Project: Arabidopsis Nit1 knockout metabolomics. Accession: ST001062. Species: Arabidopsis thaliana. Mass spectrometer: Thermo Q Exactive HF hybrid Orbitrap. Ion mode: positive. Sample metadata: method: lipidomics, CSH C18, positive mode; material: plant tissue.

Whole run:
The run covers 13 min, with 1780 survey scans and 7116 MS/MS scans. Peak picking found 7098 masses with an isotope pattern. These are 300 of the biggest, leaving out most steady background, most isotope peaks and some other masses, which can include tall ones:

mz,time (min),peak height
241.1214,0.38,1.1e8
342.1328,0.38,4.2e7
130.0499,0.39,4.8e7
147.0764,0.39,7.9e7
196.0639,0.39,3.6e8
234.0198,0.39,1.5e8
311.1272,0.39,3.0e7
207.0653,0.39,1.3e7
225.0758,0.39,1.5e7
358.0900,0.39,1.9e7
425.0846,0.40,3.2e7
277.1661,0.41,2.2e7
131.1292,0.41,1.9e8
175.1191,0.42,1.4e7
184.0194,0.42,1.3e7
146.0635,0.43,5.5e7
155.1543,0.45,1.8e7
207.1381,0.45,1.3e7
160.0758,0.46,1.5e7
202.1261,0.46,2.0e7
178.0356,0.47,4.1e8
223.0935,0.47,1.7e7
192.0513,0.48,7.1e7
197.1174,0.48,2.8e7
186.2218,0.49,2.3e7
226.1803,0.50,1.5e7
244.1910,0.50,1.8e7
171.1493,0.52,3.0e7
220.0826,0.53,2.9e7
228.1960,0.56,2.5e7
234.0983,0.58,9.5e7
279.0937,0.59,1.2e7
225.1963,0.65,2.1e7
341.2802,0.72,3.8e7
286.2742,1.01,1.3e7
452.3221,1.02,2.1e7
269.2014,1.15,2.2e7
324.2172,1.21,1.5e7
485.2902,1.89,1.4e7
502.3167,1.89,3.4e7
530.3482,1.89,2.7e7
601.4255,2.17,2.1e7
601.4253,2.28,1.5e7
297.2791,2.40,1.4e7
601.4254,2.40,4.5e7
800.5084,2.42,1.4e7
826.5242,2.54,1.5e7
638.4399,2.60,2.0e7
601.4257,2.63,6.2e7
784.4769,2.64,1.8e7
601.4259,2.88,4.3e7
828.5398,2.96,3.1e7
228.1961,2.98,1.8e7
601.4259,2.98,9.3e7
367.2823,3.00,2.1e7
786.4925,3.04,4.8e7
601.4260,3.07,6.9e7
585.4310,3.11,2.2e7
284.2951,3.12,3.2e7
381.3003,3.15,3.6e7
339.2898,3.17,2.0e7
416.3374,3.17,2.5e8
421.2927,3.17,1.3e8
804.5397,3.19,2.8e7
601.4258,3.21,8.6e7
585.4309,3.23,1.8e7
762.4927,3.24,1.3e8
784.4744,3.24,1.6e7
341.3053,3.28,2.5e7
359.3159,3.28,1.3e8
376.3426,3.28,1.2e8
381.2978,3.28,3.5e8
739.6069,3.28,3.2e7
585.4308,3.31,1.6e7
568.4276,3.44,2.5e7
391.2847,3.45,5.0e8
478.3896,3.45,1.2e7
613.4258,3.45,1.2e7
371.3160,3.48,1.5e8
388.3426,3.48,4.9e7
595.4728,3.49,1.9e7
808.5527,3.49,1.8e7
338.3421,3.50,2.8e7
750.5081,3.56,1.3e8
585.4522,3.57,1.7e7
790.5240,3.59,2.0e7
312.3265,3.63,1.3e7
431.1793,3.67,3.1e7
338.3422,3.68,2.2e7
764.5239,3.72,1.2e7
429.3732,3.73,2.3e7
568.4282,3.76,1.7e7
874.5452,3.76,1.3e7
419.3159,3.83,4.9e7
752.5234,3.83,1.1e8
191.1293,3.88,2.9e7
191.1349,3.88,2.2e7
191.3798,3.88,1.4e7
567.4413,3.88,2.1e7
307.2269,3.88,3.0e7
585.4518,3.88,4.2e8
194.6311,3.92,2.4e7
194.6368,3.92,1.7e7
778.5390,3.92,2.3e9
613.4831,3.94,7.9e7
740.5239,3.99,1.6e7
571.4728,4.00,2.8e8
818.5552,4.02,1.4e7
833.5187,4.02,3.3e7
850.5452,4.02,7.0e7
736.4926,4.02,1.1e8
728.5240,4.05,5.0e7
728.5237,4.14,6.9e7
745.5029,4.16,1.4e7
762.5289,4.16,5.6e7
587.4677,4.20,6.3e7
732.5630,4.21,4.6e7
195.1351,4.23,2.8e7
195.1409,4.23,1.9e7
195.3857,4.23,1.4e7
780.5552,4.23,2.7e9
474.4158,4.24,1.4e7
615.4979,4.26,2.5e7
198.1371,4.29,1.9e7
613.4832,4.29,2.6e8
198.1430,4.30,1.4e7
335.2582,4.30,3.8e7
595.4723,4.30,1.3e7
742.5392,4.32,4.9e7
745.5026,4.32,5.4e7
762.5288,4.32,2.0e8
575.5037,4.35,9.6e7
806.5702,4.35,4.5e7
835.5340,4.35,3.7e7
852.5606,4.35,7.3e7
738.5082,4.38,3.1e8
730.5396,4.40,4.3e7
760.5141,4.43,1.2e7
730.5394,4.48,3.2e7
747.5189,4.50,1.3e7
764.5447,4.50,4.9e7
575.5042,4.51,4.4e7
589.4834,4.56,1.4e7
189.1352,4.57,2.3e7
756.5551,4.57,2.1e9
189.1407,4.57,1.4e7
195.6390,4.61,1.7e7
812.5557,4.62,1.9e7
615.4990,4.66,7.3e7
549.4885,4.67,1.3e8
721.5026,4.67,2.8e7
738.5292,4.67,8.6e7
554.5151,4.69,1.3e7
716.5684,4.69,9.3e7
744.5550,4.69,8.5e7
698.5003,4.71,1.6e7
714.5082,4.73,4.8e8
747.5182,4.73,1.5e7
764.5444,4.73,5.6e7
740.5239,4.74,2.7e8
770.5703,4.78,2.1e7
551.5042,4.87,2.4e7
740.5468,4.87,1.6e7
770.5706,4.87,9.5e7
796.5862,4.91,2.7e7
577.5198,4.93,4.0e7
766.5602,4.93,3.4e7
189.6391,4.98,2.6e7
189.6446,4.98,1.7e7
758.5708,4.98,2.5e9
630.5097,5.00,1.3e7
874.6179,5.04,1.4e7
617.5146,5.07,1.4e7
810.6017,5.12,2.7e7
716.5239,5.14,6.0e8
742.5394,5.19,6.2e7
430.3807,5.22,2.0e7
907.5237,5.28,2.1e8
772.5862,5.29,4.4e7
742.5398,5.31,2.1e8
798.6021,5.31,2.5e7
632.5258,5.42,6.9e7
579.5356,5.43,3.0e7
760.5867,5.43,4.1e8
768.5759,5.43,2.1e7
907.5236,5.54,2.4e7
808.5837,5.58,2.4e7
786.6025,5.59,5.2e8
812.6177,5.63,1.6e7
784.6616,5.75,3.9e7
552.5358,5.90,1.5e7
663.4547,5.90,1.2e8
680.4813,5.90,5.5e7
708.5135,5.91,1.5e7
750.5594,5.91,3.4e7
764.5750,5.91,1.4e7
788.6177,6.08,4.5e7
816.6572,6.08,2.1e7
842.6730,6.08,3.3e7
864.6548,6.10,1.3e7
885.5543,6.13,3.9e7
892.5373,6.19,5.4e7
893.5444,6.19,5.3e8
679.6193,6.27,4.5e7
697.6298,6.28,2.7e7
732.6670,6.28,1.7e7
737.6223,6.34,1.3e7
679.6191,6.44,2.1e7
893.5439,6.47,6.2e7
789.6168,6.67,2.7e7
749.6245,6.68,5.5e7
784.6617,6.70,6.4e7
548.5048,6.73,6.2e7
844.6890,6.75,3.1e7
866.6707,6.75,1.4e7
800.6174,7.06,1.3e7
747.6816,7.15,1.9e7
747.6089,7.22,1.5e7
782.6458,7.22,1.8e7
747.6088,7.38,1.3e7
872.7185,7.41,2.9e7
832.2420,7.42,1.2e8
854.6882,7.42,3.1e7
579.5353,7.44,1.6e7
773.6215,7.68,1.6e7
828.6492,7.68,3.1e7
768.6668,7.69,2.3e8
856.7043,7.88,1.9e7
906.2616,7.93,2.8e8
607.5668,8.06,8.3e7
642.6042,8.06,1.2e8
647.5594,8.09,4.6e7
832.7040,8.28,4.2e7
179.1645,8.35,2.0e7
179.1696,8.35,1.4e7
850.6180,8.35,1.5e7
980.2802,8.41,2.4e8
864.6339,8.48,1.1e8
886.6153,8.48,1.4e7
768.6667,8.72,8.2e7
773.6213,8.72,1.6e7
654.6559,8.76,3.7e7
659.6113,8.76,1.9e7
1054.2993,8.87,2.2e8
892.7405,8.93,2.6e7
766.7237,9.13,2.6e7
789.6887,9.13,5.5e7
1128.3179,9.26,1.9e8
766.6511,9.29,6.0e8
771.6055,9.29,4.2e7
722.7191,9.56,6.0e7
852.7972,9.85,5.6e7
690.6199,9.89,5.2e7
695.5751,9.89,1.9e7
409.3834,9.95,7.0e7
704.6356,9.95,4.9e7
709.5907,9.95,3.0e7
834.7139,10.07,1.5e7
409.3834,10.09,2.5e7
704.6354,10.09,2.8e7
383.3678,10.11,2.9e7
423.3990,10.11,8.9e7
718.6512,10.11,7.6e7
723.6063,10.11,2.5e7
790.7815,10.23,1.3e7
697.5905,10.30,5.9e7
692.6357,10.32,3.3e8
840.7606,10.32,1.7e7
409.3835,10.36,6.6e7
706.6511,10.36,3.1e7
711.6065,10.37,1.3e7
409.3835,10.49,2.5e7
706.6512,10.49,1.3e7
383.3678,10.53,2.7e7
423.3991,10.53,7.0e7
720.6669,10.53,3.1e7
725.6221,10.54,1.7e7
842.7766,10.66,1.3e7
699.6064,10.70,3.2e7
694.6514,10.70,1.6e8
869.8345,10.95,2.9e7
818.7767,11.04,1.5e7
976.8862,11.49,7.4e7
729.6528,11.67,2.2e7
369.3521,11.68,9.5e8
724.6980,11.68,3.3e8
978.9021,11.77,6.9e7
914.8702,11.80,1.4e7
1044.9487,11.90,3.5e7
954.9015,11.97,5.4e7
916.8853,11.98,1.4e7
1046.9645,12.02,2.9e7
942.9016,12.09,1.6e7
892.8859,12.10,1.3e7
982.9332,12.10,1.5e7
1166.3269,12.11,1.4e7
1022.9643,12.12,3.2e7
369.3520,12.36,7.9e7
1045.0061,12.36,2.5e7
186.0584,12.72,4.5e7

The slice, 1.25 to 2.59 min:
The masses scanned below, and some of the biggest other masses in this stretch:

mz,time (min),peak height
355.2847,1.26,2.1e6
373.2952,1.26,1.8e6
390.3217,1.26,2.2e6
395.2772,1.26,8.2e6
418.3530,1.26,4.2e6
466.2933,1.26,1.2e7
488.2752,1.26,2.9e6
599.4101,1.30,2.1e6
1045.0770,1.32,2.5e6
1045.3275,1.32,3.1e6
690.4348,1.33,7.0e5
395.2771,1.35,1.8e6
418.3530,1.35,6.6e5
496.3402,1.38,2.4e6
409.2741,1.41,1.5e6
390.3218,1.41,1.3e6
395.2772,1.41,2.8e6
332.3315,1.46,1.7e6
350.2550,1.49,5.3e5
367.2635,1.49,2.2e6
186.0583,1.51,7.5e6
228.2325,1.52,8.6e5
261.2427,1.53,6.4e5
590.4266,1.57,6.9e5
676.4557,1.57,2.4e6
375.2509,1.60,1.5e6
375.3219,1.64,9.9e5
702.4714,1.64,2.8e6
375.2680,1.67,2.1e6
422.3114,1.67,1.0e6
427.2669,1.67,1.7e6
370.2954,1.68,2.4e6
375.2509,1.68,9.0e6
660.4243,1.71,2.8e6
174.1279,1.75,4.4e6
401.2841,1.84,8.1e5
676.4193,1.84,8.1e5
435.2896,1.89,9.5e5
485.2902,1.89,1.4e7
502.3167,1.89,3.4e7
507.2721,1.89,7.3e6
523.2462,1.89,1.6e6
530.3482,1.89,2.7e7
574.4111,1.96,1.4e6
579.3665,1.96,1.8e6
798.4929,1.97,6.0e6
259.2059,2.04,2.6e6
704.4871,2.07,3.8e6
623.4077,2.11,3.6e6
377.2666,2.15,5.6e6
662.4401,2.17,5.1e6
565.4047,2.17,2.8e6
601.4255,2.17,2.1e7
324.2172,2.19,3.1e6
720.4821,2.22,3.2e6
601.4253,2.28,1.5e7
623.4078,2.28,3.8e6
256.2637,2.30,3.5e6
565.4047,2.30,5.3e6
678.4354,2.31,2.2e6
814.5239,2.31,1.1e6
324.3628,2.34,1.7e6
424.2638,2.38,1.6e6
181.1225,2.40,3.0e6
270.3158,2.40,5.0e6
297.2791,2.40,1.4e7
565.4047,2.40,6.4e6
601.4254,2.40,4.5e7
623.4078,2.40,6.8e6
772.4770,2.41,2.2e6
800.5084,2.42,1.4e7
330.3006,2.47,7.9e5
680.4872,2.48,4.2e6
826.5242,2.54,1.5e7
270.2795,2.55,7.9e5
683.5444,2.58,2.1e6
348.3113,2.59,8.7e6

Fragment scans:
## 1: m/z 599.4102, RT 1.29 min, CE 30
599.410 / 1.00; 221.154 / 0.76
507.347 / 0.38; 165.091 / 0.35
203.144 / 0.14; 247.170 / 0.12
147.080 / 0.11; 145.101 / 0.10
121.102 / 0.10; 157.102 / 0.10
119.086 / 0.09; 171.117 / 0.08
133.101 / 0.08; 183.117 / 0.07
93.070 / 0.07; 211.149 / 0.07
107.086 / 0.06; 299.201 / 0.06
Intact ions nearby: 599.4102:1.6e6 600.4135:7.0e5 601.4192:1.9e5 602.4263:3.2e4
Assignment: Ion formula probably C40H55O4+.
Peak assignments:
  599.410: precursor
  507.347: C33H47O4+ loss of C7H8
  299.201: C20H27O2+
  247.170: C16H23O2+
  221.154: C14H21O2+
  211.149: C16H19+
  203.144: C14H19O+
  183.117: C14H15+
  171.117: C13H15+
  165.091: C10H13O2+
  157.102: C12H13+
  147.080: C10H11O+
  145.101: C11H13+
  133.101: C10H13+
  119.086: C9H11+
  107.086: C8H11+
  93.070: C7H9+

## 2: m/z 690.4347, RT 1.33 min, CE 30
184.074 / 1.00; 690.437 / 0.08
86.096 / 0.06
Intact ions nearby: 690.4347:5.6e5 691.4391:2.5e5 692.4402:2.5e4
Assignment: Ion formula probably C35H65NO10P+. Another ion of the same compound would help confirm this.
Peak assignments:
  690.437: precursor
  184.074: C5H15NO4P+
  86.096: C5H12N+

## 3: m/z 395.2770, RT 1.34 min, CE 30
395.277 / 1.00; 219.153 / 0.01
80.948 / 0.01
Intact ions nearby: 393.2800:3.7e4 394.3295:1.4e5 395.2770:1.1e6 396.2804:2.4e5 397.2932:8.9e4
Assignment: Ion formula C21H40NaO5+; adduct and structure open. Another ion of the same compound would help confirm this.

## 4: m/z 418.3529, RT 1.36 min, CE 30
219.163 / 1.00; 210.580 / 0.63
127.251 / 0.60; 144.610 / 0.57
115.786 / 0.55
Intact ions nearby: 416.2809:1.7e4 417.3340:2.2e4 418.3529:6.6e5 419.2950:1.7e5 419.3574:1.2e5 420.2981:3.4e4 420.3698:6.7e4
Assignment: Ion formula probably C23H48NO5+. This scan alone may not settle the call. Some main peaks are unassigned, so the spectrum may be mixed.

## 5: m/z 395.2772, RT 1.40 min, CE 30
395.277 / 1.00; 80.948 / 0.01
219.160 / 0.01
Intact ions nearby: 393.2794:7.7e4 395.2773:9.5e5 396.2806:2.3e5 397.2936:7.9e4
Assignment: Ion formula C21H40NaO5+; adduct and structure open. Another ion of the same compound would help confirm this.

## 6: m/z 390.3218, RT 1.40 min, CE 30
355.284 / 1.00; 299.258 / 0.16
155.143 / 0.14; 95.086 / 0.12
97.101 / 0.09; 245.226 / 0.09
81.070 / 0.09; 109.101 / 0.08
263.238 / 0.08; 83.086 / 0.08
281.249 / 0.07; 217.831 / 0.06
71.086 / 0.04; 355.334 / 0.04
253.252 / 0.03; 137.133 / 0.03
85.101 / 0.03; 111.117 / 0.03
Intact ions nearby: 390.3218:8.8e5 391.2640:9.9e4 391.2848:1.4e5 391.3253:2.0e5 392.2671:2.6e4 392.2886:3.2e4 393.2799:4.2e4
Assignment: Probably MG 18:1;O, C21H40O5, as [M+NH4]+.
Peak assignments:
  355.284: C21H39O4+ loss of H2O + NH3
  299.258: C18H35O3+ loss of C3H9NO2
  263.238: C18H31O+
  245.226: C18H29+
  155.143: C10H19O+
  109.101: C8H13+
  97.101: C7H13+
  95.086: C7H11+
  83.086: C6H11+
  81.070: C6H9+
  71.086: C5H11+

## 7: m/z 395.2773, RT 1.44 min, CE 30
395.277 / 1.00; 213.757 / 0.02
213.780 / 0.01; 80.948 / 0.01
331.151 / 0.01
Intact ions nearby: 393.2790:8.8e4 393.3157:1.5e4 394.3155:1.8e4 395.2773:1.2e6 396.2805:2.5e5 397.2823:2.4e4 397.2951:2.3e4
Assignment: Elutes with scan 6, and together they fit one molecule, C21H40O5, as [M+NH4]+ there and [M+Na]+ here. The ion is then C21H40NaO5+.

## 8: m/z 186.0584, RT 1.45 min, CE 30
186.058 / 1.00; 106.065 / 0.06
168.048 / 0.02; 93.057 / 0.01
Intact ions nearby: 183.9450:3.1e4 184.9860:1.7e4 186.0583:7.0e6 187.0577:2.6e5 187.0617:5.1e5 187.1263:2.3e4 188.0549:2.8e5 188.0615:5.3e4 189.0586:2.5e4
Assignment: Ion formula probably C8H12NO2S+. The call may need more than this one scan.
Peak assignments:
  186.058: precursor
  168.048: C8H10NOS+ loss of H2O
  106.065: C7H8N+ loss of CH4O2S
  93.057: C6H7N+•

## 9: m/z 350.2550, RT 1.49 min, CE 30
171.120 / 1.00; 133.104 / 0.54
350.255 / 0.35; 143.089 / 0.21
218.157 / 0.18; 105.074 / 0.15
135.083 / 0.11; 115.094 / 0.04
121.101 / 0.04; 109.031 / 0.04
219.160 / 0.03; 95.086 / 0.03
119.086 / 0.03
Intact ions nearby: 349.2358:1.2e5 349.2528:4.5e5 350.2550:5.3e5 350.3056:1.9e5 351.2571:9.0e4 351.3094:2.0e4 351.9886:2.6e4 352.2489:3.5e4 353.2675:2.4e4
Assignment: Ion formula probably C25H33O+. What was isolated is the M+1 isotope of that ion.

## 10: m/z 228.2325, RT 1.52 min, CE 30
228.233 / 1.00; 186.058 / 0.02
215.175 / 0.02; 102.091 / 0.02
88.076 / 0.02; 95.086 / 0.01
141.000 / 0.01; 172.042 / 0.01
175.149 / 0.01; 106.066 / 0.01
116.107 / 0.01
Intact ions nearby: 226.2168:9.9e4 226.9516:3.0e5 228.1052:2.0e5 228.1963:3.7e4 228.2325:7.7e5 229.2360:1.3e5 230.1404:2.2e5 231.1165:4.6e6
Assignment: Ion formula C14H30NO+; adduct and structure open.

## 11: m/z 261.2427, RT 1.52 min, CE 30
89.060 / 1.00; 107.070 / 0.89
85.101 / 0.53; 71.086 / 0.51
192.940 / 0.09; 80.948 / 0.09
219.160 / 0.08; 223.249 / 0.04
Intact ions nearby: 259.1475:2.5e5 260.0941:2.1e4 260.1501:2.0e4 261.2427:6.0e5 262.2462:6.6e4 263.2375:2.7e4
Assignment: [M+H]+ of C15H32O3; a weak lead is 2-(2-undecoxyethoxy)ethanol, CCCCCCCCCCCOCCOCCO or something close to it. Class: Organooxygen compounds.
Peak assignments:
  107.070: C4H11O3+ loss of C11H22
  85.101: C6H13+ loss of C9H20O3
  71.086: C5H11+ loss of C10H22O3

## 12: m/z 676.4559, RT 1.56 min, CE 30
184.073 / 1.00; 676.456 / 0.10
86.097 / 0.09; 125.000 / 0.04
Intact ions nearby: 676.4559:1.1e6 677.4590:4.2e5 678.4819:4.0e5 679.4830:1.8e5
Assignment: Ion formula probably C35H67NO9P+.
Peak assignments:
  676.456: precursor
  184.073: C5H15NO4P+
  125.000: C2H6O4P+
  86.097: C5H12N+

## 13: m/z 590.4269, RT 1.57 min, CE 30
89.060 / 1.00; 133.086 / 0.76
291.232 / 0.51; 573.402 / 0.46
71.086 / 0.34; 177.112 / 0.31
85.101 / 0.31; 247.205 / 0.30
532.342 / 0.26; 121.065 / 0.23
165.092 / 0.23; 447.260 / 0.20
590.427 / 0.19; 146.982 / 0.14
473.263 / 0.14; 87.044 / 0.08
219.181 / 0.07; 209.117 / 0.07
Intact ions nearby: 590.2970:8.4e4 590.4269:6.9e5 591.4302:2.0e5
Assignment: [M+NH4]+ of C31H56O9; a weak lead is CCCCCCCCCc1ccc(OCCOCCOCCOCCOCCOCCOCCOCCO)cc1 or something close to it. Class: Phenol ethers.
Peak assignments:
  590.427: precursor
  573.402: C31H57O9+ loss of NH3
  447.260: C22H39O9+ loss of C9H21N
  291.232: C19H31O2+
  247.205: C17H27O+
  209.117: C12H17O3+
  165.092: C10H13O2+
  121.065: C8H9O+
  87.044: C4H7O2+
  85.101: C6H13+
  71.086: C5H11+
Candidates for C31H56O9 [M+NH4]+, with the chance of each:
  CCCCCCCCCc1ccc(OCCOCCOCCOCCOCCOCCOCCOCCO)cc1 (0.30)
  CCCCCCC(C)(C)c1ccc(OCCOCCOCCOCCOCCOCCOCCOCCO)cc1 (0.20)
  not listed (0.50)

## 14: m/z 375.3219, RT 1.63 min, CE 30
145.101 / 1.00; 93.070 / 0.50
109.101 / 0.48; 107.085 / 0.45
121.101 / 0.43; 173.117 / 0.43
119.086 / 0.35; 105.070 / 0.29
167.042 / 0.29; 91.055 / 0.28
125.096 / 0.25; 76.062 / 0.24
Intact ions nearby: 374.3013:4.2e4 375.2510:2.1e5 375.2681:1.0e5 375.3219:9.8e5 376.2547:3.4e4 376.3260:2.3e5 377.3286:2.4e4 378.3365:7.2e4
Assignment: Low-mass fragments fit 173.117 C9H17O3+, 145.101 C11H13+, 125.096 C8H13O+, 119.086 C9H11+, 109.101 C8H13+, 107.085 C8H11+, 105.070 C8H9+, 93.070 C7H9+, 91.055 C7H7+.

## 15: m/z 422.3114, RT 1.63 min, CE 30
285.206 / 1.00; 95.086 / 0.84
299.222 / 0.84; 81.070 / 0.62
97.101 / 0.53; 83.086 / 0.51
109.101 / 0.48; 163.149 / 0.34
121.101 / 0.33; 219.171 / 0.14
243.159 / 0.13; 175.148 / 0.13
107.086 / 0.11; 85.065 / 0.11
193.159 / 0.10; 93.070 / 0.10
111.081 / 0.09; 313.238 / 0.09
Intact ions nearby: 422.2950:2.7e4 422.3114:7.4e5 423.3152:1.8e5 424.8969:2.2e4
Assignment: Ion formula probably C21H44NO7+. Another ion of the same compound would help confirm this.
Peak assignments:
  313.238: C18H33O4+
  193.159: C13H21O+
  175.148: C13H19+
  163.149: C12H19+
  111.081: C7H11O+
  109.101: C8H13+
  107.086: C8H11+
  97.101: C7H13+
  95.086: C7H11+
  93.070: C7H9+
  85.065: C5H9O+
  83.086: C6H11+
  81.070: C6H9+

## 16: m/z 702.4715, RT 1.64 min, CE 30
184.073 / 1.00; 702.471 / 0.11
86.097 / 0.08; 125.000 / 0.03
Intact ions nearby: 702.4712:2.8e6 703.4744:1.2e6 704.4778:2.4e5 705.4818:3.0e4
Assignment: Ion formula probably C37H69NO9P+.
Peak assignments:
  702.471: precursor
  184.073: C5H15NO4P+
  86.097: C5H12N+

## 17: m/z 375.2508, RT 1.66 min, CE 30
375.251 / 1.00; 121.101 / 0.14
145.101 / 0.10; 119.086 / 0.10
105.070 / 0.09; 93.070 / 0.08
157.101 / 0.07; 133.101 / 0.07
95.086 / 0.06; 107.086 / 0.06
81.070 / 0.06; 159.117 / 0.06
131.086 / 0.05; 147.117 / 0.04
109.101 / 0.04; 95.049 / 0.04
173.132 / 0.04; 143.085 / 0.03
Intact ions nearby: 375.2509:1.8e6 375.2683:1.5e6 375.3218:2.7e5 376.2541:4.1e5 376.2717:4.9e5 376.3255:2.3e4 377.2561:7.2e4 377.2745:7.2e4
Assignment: Ion C21H36NaO4+, likely [M+Na]+ of C21H36O4; structure open.
Peak assignments:
  375.251: precursor
  173.132: C13H17+
  159.117: C12H15+
  157.101: C12H13+
  147.117: C11H15+
  145.101: C11H13+
  143.085: C11H11+
  133.101: C10H13+
  131.086: C10H11+
  119.086: C9H11+
  109.101: C8H13+
  107.086: C8H11+
  105.070: C8H9+
  95.086: C7H11+
  95.049: C6H7O+
  93.070: C7H9+
  81.070: C6H9+

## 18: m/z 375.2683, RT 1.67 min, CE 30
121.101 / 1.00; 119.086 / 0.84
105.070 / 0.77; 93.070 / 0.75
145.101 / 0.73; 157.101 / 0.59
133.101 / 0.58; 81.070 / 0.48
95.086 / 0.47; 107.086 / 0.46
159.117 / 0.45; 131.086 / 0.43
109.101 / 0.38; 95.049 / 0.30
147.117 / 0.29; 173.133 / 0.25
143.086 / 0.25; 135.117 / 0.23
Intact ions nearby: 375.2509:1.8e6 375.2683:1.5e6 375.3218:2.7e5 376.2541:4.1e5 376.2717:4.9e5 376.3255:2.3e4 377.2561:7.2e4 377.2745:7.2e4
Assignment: Ion formula probably C27H35O+. The spectrum may be mixed.
Peak assignments:
  173.133: C13H17+
  159.117: C12H15+
  157.101: C12H13+
  147.117: C11H15+
  145.101: C11H13+
  143.086: C11H11+
  135.117: C10H15+
  133.101: C10H13+
  131.086: C10H11+
  119.086: C9H11+
  109.101: C8H13+
  107.086: C8H11+
  105.070: C8H9+
  95.086: C7H11+
  95.049: C6H7O+
  93.070: C7H9+
  81.070: C6H9+
Candidates, with the chance of each:
  3-hydroxy-10'-apo-alpha-carotenal, CC(C=CC=O)=CC=CC=C(C)C=CC=C(C)C=CC1C(C)=CC(O)CC1(C)C as [M+H-H2O]+ (0.13)
  CC(C=CC=O)=CC=CC=C(C)C=CC=C(C)C=CC1C(C)=CC=CC1(C)C as [M+H]+ (in silico) (0.09)
  not listed (0.78)

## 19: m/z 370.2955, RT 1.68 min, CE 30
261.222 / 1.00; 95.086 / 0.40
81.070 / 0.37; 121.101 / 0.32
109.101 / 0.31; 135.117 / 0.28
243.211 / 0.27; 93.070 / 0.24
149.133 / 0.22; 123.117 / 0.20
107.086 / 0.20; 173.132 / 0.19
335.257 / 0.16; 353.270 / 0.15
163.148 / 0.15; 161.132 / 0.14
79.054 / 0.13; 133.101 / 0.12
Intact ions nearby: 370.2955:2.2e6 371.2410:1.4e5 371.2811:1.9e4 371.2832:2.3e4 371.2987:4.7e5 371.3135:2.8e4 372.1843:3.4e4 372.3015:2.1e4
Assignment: Appears at about the same time as scan 17, and together they fit one molecule, C21H36O4, as [M+Na]+ there and [M+NH4]+ here. [M+NH4]+ of C21H36O4. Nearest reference: MG 18:3; the fit is partial. Class: monoacylglycerol.
Peak assignments:
  261.222: C18H29O+
  243.211: C18H27+
  173.132: C13H17+
  163.148: C12H19+
  161.132: C12H17+
  149.133: C11H17+
  135.117: C10H15+
  133.101: C10H13+
  123.117: C9H15+
  109.101: C8H13+
  107.086: C8H11+
  95.086: C7H11+
  93.070: C7H9+
  81.070: C6H9+
  79.054: C6H7+

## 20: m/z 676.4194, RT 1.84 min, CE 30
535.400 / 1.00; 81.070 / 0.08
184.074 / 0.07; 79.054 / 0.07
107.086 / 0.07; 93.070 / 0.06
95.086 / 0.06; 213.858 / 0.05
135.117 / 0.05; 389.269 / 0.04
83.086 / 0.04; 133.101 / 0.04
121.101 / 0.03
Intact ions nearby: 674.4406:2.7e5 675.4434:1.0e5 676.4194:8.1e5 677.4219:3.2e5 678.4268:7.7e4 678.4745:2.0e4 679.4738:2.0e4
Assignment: Ion formula C34H63NO10P+; adduct and structure open.
Peak assignments:
  535.400: C32H55O6+ loss of C2H8NO4P
  389.269: C24H37O4+
  184.074: C5H15NO4P+
  135.117: C10H15+
  107.086: C8H11+
  95.086: C7H11+
  93.070: C7H9+
  83.086: C6H11+
  81.070: C6H9+
  79.054: C6H7+

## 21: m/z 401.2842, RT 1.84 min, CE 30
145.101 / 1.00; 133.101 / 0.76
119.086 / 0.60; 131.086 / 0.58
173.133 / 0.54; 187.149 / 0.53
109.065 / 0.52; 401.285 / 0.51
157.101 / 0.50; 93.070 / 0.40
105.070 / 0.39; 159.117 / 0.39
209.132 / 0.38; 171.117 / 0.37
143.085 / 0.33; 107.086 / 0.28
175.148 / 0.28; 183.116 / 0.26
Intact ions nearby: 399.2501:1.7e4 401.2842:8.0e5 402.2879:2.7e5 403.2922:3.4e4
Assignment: Precursor ion composition C29H37O+; no structure assigned.
Peak assignments:
  401.285: precursor
  209.132: C16H17+ loss of C13H20O
  187.149: C14H19+
  183.116: C14H15+
  175.148: C13H19+
  173.133: C13H17+
  171.117: C13H15+
  159.117: C12H15+
  157.101: C12H13+
  145.101: C11H13+
  143.085: C11H11+
  133.101: C10H13+
  131.086: C10H11+
  119.086: C9H11+
  109.065: C7H9O+
  107.086: C8H11+
  105.070: C8H9+
  93.070: C7H9+

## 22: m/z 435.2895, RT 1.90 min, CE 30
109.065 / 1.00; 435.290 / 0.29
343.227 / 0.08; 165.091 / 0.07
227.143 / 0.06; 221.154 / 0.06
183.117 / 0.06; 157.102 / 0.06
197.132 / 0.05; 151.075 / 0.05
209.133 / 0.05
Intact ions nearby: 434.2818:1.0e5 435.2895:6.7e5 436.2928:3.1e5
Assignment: Ion formula C29H39O3+; adduct and structure open.
Peak assignments:
  435.290: precursor
  343.227: C22H31O3+ loss of C7H8
  227.143: C16H19O+
  221.154: C14H21O2+
  209.133: C16H17+
  197.132: C15H17+
  183.117: C14H15+
  165.091: C10H13O2+
  157.102: C12H13+
  151.075: C9H11O2+
  109.065: C7H9O+

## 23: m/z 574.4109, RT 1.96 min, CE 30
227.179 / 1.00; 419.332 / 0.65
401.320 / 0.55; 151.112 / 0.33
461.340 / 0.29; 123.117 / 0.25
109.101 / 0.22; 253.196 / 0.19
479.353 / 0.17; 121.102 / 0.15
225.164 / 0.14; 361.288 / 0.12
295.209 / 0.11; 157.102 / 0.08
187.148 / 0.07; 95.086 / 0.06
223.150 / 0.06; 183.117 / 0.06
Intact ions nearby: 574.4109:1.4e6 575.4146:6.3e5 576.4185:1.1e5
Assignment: Ion C34H56NO6+, likely [M+NH4]+ of C34H52O6; structure open.
Peak assignments:
  479.353: C32H47O3+
  253.196: C19H25+
  227.179: C17H23+
  225.164: C17H21+
  187.148: C14H19+
  183.117: C14H15+
  157.102: C12H13+
  151.112: C10H15O+
  123.117: C9H15+
  109.101: C8H13+
  95.086: C7H11+

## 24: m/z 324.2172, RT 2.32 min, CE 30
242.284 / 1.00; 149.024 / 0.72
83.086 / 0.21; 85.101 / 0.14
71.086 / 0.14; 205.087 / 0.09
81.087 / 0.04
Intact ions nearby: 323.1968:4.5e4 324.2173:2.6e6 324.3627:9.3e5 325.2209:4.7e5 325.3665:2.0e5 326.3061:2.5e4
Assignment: Ion formula probably C18H30NO4+. Class: Benzene and substituted derivatives.
Peak assignments:
  149.024: C8H5O3+
  85.101: C6H13+
  83.086: C6H11+
  71.086: C5H11+

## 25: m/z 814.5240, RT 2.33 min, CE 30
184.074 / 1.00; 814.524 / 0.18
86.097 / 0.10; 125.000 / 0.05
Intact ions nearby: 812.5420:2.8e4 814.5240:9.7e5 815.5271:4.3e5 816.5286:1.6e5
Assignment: Ion formula probably C43H77NO11P+. Class: Glycerophospholipids.
Peak assignments:
  814.524: precursor
  184.074: C5H15NO4P+
  125.000: C2H6O4P+
  86.097: C5H12N+

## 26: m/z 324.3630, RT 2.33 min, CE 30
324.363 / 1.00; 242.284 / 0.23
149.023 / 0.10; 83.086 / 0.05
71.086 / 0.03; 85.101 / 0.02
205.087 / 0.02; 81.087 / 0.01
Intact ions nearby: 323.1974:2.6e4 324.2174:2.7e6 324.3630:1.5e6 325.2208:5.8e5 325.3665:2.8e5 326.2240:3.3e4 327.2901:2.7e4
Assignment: [M+H]+ of C22H45N; a weak lead is N-hexadecylcyclohexanamine, CCCCCCCCCCCCCCCCNC1CCCCC1 or something close to it. Class: Organonitrogen compounds. The spectrum may be mixed.
Peak assignments:
  324.363: precursor
  242.284: C16H36N+ loss of C6H10
  85.101: C6H13+
  83.086: C6H11+
  71.086: C5H11+

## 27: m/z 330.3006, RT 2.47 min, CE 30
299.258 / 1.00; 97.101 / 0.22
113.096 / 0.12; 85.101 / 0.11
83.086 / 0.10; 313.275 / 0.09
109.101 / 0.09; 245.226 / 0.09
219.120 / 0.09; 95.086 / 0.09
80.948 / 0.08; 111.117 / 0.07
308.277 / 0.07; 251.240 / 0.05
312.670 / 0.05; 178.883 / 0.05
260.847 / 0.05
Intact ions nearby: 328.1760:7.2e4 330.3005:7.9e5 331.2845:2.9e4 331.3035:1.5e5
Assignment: Ion formula C19H40NO3+; adduct and structure open.
Peak assignments:
  313.275: C19H37O3+ loss of NH3
  299.258: C18H35O3+ loss of CH5N
  113.096: C7H13O+
  111.117: C8H15+
  109.101: C8H13+
  97.101: C7H13+
  95.086: C7H11+
  85.101: C6H13+
  83.086: C6H11+

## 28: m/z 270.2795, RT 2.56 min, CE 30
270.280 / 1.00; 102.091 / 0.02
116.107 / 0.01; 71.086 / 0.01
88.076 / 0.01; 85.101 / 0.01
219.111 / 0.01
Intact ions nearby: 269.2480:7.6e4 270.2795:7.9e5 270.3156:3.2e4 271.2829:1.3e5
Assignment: Ion C17H36NO+, likely [M+H]+ of C17H35NO; structure open. Class: Fatty Acyls.
Peak assignments:
  270.280: precursor
  116.107: C6H14NO+ loss of C11H22
  102.091: C5H12NO+ loss of C12H24
  88.076: C4H10NO+ loss of C13H26
  85.101: C6H13+ loss of C11H23NO
  71.086: C5H11+ loss of C12H25NO

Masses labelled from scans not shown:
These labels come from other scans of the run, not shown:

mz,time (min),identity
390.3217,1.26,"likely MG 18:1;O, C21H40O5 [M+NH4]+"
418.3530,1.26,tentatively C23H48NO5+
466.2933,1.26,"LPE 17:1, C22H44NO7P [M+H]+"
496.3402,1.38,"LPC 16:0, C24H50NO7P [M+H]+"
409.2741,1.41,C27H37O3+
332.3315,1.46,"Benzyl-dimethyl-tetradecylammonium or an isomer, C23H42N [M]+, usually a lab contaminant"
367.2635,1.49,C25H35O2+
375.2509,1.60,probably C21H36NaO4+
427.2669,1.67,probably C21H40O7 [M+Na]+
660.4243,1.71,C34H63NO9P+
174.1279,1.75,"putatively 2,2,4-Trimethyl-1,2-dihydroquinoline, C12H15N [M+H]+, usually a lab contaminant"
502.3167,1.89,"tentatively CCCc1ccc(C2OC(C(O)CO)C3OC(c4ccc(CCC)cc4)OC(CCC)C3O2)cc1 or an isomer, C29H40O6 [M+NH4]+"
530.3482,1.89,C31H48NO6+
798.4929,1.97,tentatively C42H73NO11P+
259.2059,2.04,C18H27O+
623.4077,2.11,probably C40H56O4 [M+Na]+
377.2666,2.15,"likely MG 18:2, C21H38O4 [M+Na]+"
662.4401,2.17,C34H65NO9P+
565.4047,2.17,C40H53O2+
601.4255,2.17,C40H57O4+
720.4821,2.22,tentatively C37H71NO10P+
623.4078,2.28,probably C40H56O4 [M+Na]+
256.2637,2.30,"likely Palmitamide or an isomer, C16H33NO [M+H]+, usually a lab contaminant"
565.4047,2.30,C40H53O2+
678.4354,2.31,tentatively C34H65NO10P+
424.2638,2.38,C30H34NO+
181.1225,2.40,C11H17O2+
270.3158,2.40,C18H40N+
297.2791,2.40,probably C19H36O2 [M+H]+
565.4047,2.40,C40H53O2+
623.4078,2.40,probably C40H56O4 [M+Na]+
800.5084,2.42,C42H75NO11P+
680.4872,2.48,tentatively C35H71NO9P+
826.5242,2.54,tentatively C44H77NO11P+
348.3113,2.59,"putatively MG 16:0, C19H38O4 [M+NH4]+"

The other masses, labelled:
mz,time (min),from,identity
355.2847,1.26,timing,probably [M+H-H2O]+ of the molecule that gives 390.3217 (likely MG 18:1;O)
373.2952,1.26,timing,probably [M+H]+ of the molecule that gives 390.3217 (likely MG 18:1;O)
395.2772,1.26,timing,probably [M+Na]+ of the molecule that gives 390.3217 (likely MG 18:1;O)
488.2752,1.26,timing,probably [M+Na]+ of the molecule that gives 466.2933 (LPE 17:1)
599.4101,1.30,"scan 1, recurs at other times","tentatively C40H55O4+ (perhaps background, or a peak's tail)"
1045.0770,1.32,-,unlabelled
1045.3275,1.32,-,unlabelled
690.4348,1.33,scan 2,tentatively C35H65NO10P+
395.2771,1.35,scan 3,probably C21H40NaO5+
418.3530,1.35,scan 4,tentatively C23H48NO5+ (the spectrum may be mixed)
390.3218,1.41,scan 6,"likely MG 18:1;O, C21H40O5 [M+NH4]+"
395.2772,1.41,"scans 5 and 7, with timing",probably [M+Na]+ of the molecule that gives 390.3218 (likely MG 18:1;O)
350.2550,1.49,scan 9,perhaps an isotope peak of C25H33O+
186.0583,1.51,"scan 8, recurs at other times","tentatively C8H12NO2S+ (perhaps background, or a peak's tail)"
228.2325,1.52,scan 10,probably C14H30NO+
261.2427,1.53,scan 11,"tentatively 2-(2-undecoxyethoxy)ethanol or an isomer, C15H32O3 [M+H]+, usually a lab contaminant"
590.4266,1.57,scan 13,"tentatively CCCCCCCCCc1ccc(OCCOCCOCCOCCOCCOCCOCCOCCO)cc1 or an isomer, C31H56O9 [M+NH4]+, usually a lab contaminant"
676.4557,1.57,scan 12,tentatively C35H67NO9P+
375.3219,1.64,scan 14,unlabelled
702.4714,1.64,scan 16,tentatively C37H69NO9P+
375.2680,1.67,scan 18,tentatively C27H35O+ (the spectrum may be mixed)
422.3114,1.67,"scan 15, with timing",probably [M+NH4]+ of the molecule that gives 427.2669 (C21H40O7)
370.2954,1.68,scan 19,"tentatively MG 18:3 or an isomer, C21H36O4 [M+NH4]+"
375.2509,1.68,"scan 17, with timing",probably [M+Na]+ of the molecule that gives 370.2954 (tentatively MG 18:3 or an isomer)
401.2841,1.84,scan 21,C29H37O+
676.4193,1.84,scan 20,C34H63NO10P+
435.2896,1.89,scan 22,C29H39O3+
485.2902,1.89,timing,probably [M+H]+ of the molecule that gives 502.3167 (C29H40O6)
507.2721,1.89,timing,probably [M+Na]+ of the molecule that gives 502.3167 (C29H40O6)
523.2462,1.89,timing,probably [M+K]+ of the molecule that gives 502.3167 (C29H40O6)
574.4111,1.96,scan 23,probably C34H52O6 [M+NH4]+
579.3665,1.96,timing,probably [M+Na]+ of the molecule that gives 574.4111 (C34H52O6)
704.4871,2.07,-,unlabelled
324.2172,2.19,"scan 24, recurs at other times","tentatively C18H30NO4+ (perhaps background, or a peak's tail)"
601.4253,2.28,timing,probably [M+H]+ of the molecule that gives 623.4078 (C40H56O4)
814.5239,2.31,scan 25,tentatively C43H77NO11P+
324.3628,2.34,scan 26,"tentatively N-hexadecylcyclohexanamine or an isomer, C22H45N [M+H]+ (the spectrum may be mixed)"
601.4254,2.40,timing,probably [M+H]+ of the molecule that gives 623.4078 (C40H56O4)
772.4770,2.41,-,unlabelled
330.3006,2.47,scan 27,C19H40NO3+
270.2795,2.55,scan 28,probably C17H35NO [M+H]+
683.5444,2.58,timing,probably [2M+Na]+ of the molecule that gives 348.3113 (putatively MG 16:0)

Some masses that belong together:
- At 1.26 min, 2 masses probably come from one molecule, LPE 17:1 (C22H44NO7P): 466.2933 [M+H]+ and 488.2752 [M+Na]+.
- At 1.26 min, 4 masses probably come from one molecule, likely MG 18:1;O (C21H40O5): 390.3217 [M+NH4]+, 373.2952 [M+H]+, 395.2772 [M+Na]+ and 355.2847 [M+H-H2O]+.
- At 1.41 min, 2 masses probably come from one molecule, likely MG 18:1;O (C21H40O5): 390.3218 [M+NH4]+ and 395.2772 [M+Na]+.
- At 1.67 min, 2 masses probably come from one molecule, C21H40O7: 427.2669 [M+Na]+ and 422.3114 [M+NH4]+.
- At 1.68 min, 2 masses probably come from one molecule, tentatively MG 18:3 or an isomer (C21H36O4): 370.2954 [M+NH4]+ and 375.2509 [M+Na]+.
- At 1.89 min, 4 masses probably come from one molecule, tentatively CCCc1ccc(C2OC(C(O)CO)C3OC(c4ccc(CCC)cc4)OC(CCC)C3O2)cc1 or an isomer (C29H40O6): 502.3167 [M+NH4]+, 485.2902 [M+H]+, 507.2721 [M+Na]+ and 523.2462 [M+K]+.
- At 1.96 min, 2 masses probably come from one molecule, C34H52O6: 574.4111 [M+NH4]+ and 579.3665 [M+Na]+.
- At 2.28 min, 2 masses probably come from one molecule, C40H56O4: 623.4078 [M+Na]+ and 601.4253 [M+H]+.
- At 2.40 min, 2 masses probably come from one molecule, C40H56O4: 623.4078 [M+Na]+ and 601.4254 [M+H]+.
- At 2.59 min, 2 masses probably come from one molecule, putatively MG 16:0 (C19H38O4): 348.3113 [M+NH4]+ and 683.5444 [2M+Na]+.